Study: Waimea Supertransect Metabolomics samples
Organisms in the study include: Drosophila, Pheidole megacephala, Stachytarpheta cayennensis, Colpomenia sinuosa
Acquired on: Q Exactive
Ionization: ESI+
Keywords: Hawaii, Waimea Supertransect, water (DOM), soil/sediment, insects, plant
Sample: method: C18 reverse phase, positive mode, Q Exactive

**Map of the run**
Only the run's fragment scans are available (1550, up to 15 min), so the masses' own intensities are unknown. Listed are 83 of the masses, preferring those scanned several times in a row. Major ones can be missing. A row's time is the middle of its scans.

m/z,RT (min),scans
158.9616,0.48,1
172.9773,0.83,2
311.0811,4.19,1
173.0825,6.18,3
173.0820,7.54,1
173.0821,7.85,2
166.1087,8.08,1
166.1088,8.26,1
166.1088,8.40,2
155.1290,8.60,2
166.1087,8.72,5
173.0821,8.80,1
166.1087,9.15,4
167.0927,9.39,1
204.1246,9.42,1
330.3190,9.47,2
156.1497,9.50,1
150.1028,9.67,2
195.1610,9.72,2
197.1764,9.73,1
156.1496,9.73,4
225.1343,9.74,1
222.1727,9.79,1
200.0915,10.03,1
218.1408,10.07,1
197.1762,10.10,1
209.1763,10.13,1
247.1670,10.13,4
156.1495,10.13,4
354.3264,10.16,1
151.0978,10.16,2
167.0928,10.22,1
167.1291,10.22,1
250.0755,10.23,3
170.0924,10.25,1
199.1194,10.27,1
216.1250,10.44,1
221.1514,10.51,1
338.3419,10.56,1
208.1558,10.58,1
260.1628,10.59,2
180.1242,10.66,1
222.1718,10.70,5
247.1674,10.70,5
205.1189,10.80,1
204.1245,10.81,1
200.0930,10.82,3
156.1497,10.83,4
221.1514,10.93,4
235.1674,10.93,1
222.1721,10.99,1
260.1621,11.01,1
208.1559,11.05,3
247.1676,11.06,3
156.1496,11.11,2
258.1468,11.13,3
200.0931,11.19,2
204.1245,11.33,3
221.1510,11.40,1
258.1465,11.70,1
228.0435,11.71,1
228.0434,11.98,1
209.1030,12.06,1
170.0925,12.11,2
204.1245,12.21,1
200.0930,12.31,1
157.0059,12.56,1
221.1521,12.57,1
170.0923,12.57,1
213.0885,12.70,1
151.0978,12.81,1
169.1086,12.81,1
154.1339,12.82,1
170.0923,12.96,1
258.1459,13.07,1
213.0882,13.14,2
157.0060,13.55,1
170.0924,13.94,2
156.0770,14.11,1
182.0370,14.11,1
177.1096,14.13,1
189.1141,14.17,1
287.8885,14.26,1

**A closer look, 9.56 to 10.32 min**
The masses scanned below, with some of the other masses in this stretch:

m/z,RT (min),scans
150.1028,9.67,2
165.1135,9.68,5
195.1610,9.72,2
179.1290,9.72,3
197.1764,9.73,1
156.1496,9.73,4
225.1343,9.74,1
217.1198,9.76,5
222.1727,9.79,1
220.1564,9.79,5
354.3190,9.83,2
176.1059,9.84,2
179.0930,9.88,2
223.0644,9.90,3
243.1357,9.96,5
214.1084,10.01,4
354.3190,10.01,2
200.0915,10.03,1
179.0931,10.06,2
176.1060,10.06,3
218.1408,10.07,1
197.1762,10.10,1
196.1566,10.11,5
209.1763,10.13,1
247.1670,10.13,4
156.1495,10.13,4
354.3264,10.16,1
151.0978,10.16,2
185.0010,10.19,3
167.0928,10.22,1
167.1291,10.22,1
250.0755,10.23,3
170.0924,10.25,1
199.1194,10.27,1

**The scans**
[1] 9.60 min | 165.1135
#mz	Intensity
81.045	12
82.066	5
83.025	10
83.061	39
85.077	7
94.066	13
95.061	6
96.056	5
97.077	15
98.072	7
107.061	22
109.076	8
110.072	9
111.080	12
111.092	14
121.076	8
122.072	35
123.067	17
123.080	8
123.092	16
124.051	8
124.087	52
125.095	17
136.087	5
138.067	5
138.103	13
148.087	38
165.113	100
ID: Ion formula C8H13N4+; adduct and structure open.
Annotated peaks:
165.113 C8H13N4+ precursor
148.087 C8H10N3+ loss of NH3
138.103 C7H12N3+ loss of HCN
123.092 C7H11N2+ loss of CH2N2
123.080 C6H9N3+•
123.067 C5H7N4+ loss of C3H6
121.076 C7H9N2+ loss of CH4N2
111.092 C6H11N2+ loss of C2H2N2
110.072 C5H8N3+ loss of C3H5N
109.076 C6H9N2+ loss of C2H4N2
107.061 C6H7N2+ loss of C2H6N2
98.072 C4H8N3+ loss of C4H5N
97.077 C5H9N2+ loss of C3H4N2
96.056 C4H6N3+ loss of C4H7N
95.061 C5H7N2+ loss of C3H6N2
94.066 C6H8N+ loss of C2H5N3
85.077 C4H9N2+ loss of C4H4N2
83.061 C4H7N2+ loss of C4H6N2
82.066 C5H8N+ loss of C3H5N3
81.045 C4H5N2+ loss of C4H8N2

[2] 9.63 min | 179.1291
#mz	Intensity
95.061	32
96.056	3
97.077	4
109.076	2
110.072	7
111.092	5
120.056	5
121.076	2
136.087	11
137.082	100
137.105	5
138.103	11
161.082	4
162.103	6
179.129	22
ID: Ion formula C9H15N4+; adduct and structure open.
Annotated peaks:
179.129 C9H15N4+ precursor
162.103 C9H12N3+ loss of NH3
138.103 C7H12N3+ loss of C2H3N
137.082 C6H9N4+ loss of C3H6
111.092 C6H11N2+ loss of C3H4N2
110.072 C5H8N3+ loss of C4H7N
95.061 C5H7N2+ loss of C4H8N2

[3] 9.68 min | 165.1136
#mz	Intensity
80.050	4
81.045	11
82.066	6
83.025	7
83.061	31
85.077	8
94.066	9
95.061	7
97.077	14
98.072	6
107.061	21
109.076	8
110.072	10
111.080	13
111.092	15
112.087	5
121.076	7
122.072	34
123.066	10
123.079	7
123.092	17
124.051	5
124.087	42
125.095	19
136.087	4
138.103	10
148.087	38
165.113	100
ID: Ion formula C8H13N4+; adduct and structure open.
Annotated peaks:
165.113 C8H13N4+ precursor
148.087 C8H10N3+ loss of NH3
138.103 C7H12N3+ loss of HCN
123.092 C7H11N2+ loss of CH2N2
123.079 C6H9N3+•
123.066 C5H7N4+ loss of C3H6
121.076 C7H9N2+ loss of CH4N2
112.087 C5H10N3+ loss of C3H3N
111.092 C6H11N2+ loss of C2H2N2
110.072 C5H8N3+ loss of C3H5N
109.076 C6H9N2+ loss of C2H4N2
107.061 C6H7N2+ loss of C2H6N2
98.072 C4H8N3+ loss of C4H5N
97.077 C5H9N2+ loss of C3H4N2
95.061 C5H7N2+ loss of C3H6N2
94.066 C6H8N+ loss of C2H5N3
85.077 C4H9N2+ loss of C4H4N2
83.061 C4H7N2+ loss of C4H6N2
82.066 C5H8N+ loss of C3H5N3
81.045 C4H5N2+ loss of C4H8N2
80.050 C5H6N+ loss of C3H7N3

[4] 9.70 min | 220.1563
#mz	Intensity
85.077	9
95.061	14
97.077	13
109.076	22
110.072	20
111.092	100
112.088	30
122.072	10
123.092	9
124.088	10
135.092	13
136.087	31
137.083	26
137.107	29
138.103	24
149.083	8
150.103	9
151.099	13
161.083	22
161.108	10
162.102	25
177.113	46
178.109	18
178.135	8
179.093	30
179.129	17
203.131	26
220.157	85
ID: Ion formula C11H18N5+; adduct and structure open. This ion alone may not settle the call.
Annotated peaks:
220.157 C11H18N5+ precursor
203.131 C11H15N4+ loss of NH3
179.129 C9H15N4+ loss of C2H3N
178.135 C10H16N3+ loss of CH2N2
178.109 C8H12N5+ loss of C3H6
162.102 C9H12N3+ loss of C2H6N2
161.108 C10H13N2+ loss of CH5N3
161.083 C8H9N4+ loss of C3H9N
151.099 C7H11N4+ loss of C4H7N
150.103 C8H12N3+ loss of C3H6N2
149.083 C7H9N4+ loss of C4H9N
138.103 C7H12N3+ loss of C4H6N2
137.107 C8H13N2+ loss of C3H5N3
137.083 C6H9N4+ loss of C5H9N
135.092 C8H11N2+ loss of C3H7N3
123.092 C7H11N2+ loss of C4H7N3
112.088 C5H10N3+
111.092 C6H11N2+
110.072 C5H8N3+
109.076 C6H9N2+
97.077 C5H9N2+
95.061 C5H7N2+
85.077 C4H9N2+

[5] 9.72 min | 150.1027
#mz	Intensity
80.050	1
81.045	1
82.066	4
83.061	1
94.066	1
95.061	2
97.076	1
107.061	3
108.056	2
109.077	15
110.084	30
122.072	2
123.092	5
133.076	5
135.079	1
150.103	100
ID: Ion formula C8H12N3+; adduct and structure open.
Annotated peaks:
150.103 C8H12N3+ precursor
133.076 C8H9N2+ loss of NH3
123.092 C7H11N2+ loss of HCN
109.077 C6H9N2+ loss of C2H3N
108.056 C5H6N3+ loss of C3H6
107.061 C6H7N2+ loss of C2H5N
95.061 C5H7N2+ loss of C3H5N
82.066 C5H8N+ loss of C3H4N2
80.050 C5H6N+ loss of C3H6N2

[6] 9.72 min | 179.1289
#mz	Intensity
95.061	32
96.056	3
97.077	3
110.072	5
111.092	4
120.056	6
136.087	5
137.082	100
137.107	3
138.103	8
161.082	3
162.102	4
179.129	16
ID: Ion formula C9H15N4+; adduct and structure open.
Annotated peaks:
179.129 C9H15N4+ precursor
162.102 C9H12N3+ loss of NH3
138.103 C7H12N3+ loss of C2H3N
137.082 C6H9N4+ loss of C3H6
110.072 C5H8N3+ loss of C4H7N
95.061 C5H7N2+ loss of C4H8N2

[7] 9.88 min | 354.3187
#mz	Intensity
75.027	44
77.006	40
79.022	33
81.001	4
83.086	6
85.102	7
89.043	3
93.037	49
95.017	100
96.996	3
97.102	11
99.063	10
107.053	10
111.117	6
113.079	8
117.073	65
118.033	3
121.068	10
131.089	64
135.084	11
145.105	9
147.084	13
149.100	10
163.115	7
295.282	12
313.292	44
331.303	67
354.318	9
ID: Fragments with one fitting formula: 111.117 C8H15+, 97.102 C7H13+, 85.102 C6H13+, 83.086 C6H11+.

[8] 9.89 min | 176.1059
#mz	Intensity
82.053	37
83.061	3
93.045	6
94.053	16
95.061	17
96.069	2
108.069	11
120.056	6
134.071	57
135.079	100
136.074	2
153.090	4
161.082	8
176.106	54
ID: Unassigned.

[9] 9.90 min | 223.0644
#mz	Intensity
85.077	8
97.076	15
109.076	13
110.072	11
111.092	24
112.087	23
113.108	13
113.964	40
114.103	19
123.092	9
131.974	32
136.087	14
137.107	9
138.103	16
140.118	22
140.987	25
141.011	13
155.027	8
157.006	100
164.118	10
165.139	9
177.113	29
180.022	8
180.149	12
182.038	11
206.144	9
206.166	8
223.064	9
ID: Likely iron adduct ion: FeC8H18NONa+.

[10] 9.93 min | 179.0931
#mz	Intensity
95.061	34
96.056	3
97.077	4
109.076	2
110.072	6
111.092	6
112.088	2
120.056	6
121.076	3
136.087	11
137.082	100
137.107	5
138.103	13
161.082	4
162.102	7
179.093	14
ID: Ion C8H11N4O+, likely [M+H]+ of C8H10N4O; structure open.
Chance of each structure for C8H10N4O [M+H]+:
CC(=O)Nc1c(C#N)c(C)nn1C (in silico), p=0.11
not listed, p=0.89
Annotated peaks:
179.093 C8H11N4O+ precursor
137.082 C6H9N4+ loss of C2H2O
111.092 C6H11N2+ loss of C2N2O
110.072 C5H8N3+ loss of C3H3NO
97.077 C5H9N2+ loss of C3H2N2O
95.061 C5H7N2+ loss of C3H4N2O

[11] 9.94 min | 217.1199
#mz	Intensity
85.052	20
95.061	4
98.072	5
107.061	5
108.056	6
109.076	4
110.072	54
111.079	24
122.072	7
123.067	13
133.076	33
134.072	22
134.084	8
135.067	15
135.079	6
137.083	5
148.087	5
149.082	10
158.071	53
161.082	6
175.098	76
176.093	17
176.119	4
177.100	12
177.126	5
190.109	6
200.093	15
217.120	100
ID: Ion formula probably C10H13N6+.
Annotated peaks:
217.120 C10H13N6+ precursor
200.093 C10H10N5+ loss of NH3
190.109 C9H12N5+ loss of HCN
176.093 C8H10N5+ loss of C2H3N
175.098 C9H11N4+ loss of CH2N2
161.082 C8H9N4+ loss of C2H4N2
158.071 C9H8N3+ loss of CH5N3
149.082 C7H9N4+ loss of C3H4N2
148.087 C8H10N3+ loss of C2H3N3
137.083 C6H9N4+ loss of C4H4N2
135.067 C6H7N4+ loss of C4H6N2
133.076 C8H9N2+ loss of C2H4N4
123.067 C5H7N4+ loss of C5H6N2
110.072 C5H8N3+
109.076 C6H9N2+
108.056 C5H6N3+
107.061 C6H7N2+
98.072 C4H8N3+
95.061 C5H7N2+

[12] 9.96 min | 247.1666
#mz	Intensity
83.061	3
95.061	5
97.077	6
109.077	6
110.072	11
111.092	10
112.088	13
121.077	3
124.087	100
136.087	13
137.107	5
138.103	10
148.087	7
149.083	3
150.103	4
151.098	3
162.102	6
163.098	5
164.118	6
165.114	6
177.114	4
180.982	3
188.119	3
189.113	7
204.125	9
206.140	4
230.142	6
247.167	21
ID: Ion formula probably C12H19N6+. This scan alone may not settle the call.
Annotated peaks:
247.167 C12H19N6+ precursor
230.142 C12H16N5+ loss of NH3
204.125 C10H14N5+ loss of C2H5N
189.113 C10H13N4+ loss of C2H6N2
165.114 C8H13N4+ loss of C4H6N2
164.118 C9H14N3+ loss of C3H5N3
163.098 C8H11N4+ loss of C4H8N2
162.102 C9H12N3+ loss of C3H7N3
148.087 C8H10N3+ loss of C4H9N3
138.103 C7H12N3+
137.107 C8H13N2+
112.088 C5H10N3+
111.092 C6H11N2+
110.072 C5H8N3+
109.077 C6H9N2+
97.077 C5H9N2+
95.061 C5H7N2+

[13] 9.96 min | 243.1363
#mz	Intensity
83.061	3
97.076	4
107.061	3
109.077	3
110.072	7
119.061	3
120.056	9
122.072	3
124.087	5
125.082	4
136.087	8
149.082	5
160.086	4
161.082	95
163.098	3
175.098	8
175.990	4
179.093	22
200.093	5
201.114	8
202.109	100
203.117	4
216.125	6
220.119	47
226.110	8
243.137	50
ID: Ion formula probably C12H15N6+. This ion alone may not settle the call.
Annotated peaks:
243.137 C12H15N6+ precursor
226.110 C12H12N5+ loss of NH3
216.125 C11H14N5+ loss of HCN
202.109 C10H12N5+ loss of C2H3N
201.114 C11H13N4+ loss of CH2N2
200.093 C10H10N5+ loss of C2H5N
175.098 C9H11N4+ loss of C3H4N2
161.082 C8H9N4+ loss of C4H6N2
149.082 C7H9N4+ loss of C5H6N2
110.072 C5H8N3+

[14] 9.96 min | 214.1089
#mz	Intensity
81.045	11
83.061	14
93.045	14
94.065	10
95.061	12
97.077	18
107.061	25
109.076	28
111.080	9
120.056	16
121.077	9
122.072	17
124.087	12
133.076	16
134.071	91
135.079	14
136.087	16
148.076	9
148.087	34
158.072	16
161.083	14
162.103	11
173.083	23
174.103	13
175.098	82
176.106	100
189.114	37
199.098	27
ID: Candidate ion formulas, none certain: C11H12N5+, score 0.87. The first would be C11H11N5 as [M+H]+. Under C11H12N5+: fragments: 175.098 C9H11N4+, 174.103 C10H12N3+, 173.083 C9H9N4+, 161.083 C8H9N4+, 158.072 C9H8N3+, 148.087 C8H10N3+, 133.076 C8H9N2+, 121.077 C7H9N2+, 109.076 C6H9N2+, 107.061 C6H7N2+, 97.077 C5H9N2+, 95.061 C5H7N2+, 94.065 C6H8N+, 93.045 C5H5N2+, 83.061 C4H7N2+, 81.045 C4H5N2+.

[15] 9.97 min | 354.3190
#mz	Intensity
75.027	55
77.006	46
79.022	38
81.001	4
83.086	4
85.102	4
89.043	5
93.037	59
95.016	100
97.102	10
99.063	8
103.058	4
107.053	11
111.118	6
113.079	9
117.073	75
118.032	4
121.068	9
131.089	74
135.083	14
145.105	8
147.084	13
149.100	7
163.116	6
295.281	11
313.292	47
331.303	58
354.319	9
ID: Fragments with one fitting formula: 111.118 C8H15+, 97.102 C7H13+.

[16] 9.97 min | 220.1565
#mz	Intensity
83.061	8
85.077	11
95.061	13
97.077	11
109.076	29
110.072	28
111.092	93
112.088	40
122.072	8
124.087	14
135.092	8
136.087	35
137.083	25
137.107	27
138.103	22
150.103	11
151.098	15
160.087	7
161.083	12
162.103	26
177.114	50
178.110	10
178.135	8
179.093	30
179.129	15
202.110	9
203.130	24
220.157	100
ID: Ion formula probably C11H18N5+. This ion alone may not settle the call.
Annotated peaks:
220.157 C11H18N5+ precursor
203.130 C11H15N4+ loss of NH3
179.129 C9H15N4+ loss of C2H3N
178.135 C10H16N3+ loss of CH2N2
178.110 C8H12N5+ loss of C3H6
162.103 C9H12N3+ loss of C2H6N2
161.083 C8H9N4+ loss of C3H9N
160.087 C9H10N3+ loss of C2H8N2
151.098 C7H11N4+ loss of C4H7N
150.103 C8H12N3+ loss of C3H6N2
138.103 C7H12N3+ loss of C4H6N2
137.107 C8H13N2+ loss of C3H5N3
137.083 C6H9N4+ loss of C5H9N
135.092 C8H11N2+ loss of C3H7N3
112.088 C5H10N3+
111.092 C6H11N2+
110.072 C5H8N3+
109.076 C6H9N2+
97.077 C5H9N2+
95.061 C5H7N2+
85.077 C4H9N2+
83.061 C4H7N2+

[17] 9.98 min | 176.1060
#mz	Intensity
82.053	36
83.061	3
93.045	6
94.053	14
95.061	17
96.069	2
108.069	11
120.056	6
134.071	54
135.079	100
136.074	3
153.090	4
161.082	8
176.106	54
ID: No confident match or formula.

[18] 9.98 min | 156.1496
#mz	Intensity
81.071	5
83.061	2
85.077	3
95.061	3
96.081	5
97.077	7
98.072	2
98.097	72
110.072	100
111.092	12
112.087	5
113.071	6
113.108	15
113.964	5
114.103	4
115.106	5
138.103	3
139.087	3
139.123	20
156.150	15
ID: Ion C8H18N3+, likely [M+H]+ of C8H17N3; structure open.
Annotated peaks:
156.150 C8H18N3+ precursor
139.123 C8H15N2+ loss of NH3
113.108 C6H13N2+ loss of C2H5N
112.087 C5H10N3+ loss of C3H8
111.092 C6H11N2+ loss of C2H7N
98.097 C6H12N+ loss of C2H6N2
97.077 C5H9N2+ loss of C3H9N
96.081 C6H10N+ loss of C2H8N2
81.071 C6H9+ loss of C2H9N3

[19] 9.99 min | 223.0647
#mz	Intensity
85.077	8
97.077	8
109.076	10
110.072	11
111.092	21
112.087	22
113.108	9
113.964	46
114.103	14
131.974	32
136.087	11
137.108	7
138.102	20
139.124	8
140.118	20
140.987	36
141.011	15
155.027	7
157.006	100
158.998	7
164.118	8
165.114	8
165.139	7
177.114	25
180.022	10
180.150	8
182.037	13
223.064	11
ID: Likely iron adduct ion: FeC8H18NONa+.

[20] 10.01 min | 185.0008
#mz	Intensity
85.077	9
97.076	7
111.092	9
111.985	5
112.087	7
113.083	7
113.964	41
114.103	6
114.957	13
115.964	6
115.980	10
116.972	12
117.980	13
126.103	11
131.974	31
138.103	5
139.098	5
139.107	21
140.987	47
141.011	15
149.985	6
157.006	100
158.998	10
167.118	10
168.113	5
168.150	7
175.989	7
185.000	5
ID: Reads as inorganic or metal-containing ion.

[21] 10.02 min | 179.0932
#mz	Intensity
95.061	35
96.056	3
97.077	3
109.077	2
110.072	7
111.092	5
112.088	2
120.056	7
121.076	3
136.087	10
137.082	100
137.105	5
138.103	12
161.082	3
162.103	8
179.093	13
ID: Ion C8H11N4O+, likely [M+H]+ of C8H10N4O; structure open.
Chance of each structure for C8H10N4O [M+H]+:
CC(=O)Nc1c(C#N)c(C)nn1C (in silico), p=0.11
not listed, p=0.89
Annotated peaks:
179.093 C8H11N4O+ precursor
137.082 C6H9N4+ loss of C2H2O
111.092 C6H11N2+ loss of C2N2O
110.072 C5H8N3+ loss of C3H3NO
95.061 C5H7N2+ loss of C3H4N2O

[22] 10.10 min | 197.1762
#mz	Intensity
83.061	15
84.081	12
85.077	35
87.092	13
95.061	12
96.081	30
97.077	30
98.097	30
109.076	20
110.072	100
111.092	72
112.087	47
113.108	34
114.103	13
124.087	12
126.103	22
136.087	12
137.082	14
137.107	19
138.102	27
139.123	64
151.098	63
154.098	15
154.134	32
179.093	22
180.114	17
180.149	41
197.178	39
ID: Ion formula probably C10H21N4+. This ion alone may not settle the call.
Annotated peaks:
197.178 C10H21N4+ precursor
180.149 C10H18N3+ loss of NH3
154.134 C8H16N3+ loss of C2H5N
139.123 C8H15N2+ loss of C2H6N2
138.102 C7H12N3+ loss of C3H9N
137.107 C8H13N2+ loss of C2H8N2
126.103 C6H12N3+ loss of C4H9N
114.103 C5H12N3+ loss of C5H9N
113.108 C6H13N2+ loss of C4H8N2
112.087 C5H10N3+ loss of C5H11N
111.092 C6H11N2+ loss of C4H10N2
110.072 C5H8N3+ loss of C5H13N
109.076 C6H9N2+ loss of C4H12N2
98.097 C6H12N+ loss of C4H9N3
97.077 C5H9N2+
96.081 C6H10N+
95.061 C5H7N2+
87.092 C4H11N2+
85.077 C4H9N2+
84.081 C5H10N+
83.061 C4H7N2+

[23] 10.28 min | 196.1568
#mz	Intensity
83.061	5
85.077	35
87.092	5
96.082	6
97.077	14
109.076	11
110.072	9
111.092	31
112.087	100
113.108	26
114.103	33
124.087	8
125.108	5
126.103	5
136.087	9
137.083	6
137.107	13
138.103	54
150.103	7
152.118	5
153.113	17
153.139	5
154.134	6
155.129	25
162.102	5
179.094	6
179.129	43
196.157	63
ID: Ion formula C9H18N5+; adduct and structure open.
Annotated peaks:
196.157 C9H18N5+ precursor
179.129 C9H15N4+ loss of NH3
155.129 C7H15N4+ loss of C2H3N
154.134 C8H16N3+ loss of CH2N2
152.118 C8H14N3+ loss of CH4N2
150.103 C8H12N3+ loss of CH6N2
138.103 C7H12N3+ loss of C2H6N2
137.107 C8H13N2+ loss of CH5N3
137.083 C6H9N4+ loss of C3H9N
126.103 C6H12N3+ loss of C3H6N2
125.108 C7H13N2+ loss of C2H5N3
114.103 C5H12N3+ loss of C4H6N2
113.108 C6H13N2+ loss of C3H5N3
112.087 C5H10N3+ loss of C4H8N2
111.092 C6H11N2+ loss of C3H7N3
110.072 C5H8N3+ loss of C4H10N2
109.076 C6H9N2+ loss of C3H9N3
97.077 C5H9N2+ loss of C4H9N3
96.082 C6H10N+
87.092 C4H11N2+
85.077 C4H9N2+
83.061 C4H7N2+

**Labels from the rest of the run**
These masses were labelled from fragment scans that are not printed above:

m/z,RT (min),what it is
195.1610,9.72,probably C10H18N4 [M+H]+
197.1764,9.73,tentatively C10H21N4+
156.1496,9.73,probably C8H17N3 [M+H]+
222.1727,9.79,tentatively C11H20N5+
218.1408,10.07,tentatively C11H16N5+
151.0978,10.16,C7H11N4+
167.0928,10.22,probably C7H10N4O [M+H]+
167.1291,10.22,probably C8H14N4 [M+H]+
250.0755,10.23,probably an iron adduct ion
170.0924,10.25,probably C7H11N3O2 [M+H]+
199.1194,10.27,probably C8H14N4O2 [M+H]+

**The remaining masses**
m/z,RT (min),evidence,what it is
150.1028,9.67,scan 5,C8H12N3+
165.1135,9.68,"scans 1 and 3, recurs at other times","C8H13N4+ (perhaps background, or a peak's tail)"
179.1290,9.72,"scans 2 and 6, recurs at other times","C9H15N4+ (perhaps background, or a peak's tail)"
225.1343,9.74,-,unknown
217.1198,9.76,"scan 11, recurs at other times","tentatively C10H13N6+ (perhaps background, or a peak's tail)"
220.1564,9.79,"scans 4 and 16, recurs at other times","probably C11H18N5+ (perhaps background, or a peak's tail)"
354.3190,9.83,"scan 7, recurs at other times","unknown (perhaps background, or a peak's tail)"
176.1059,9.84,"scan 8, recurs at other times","unknown (perhaps background, or a peak's tail)"
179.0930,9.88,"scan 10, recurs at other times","probably C8H10N4O [M+H]+ (perhaps background, or a peak's tail)"
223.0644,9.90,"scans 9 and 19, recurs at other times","probably an iron adduct ion (perhaps background, or a peak's tail)"
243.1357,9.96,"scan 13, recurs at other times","tentatively C12H15N6+ (perhaps background, or a peak's tail)"
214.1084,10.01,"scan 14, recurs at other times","unknown (perhaps background, or a peak's tail)"
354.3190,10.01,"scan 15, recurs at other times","unknown (perhaps background, or a peak's tail)"
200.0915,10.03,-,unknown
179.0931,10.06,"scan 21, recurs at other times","probably C8H10N4O [M+H]+ (perhaps background, or a peak's tail)"
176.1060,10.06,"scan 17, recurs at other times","unknown (perhaps background, or a peak's tail)"
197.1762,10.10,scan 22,tentatively C10H21N4+
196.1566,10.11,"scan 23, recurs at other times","C9H18N5+ (perhaps background, or a peak's tail)"
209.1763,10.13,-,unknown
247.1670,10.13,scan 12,tentatively C12H19N6+
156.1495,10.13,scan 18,probably C8H17N3 [M+H]+
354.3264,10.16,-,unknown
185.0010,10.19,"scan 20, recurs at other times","probably an inorganic or metal-containing ion (perhaps background, or a peak's tail)"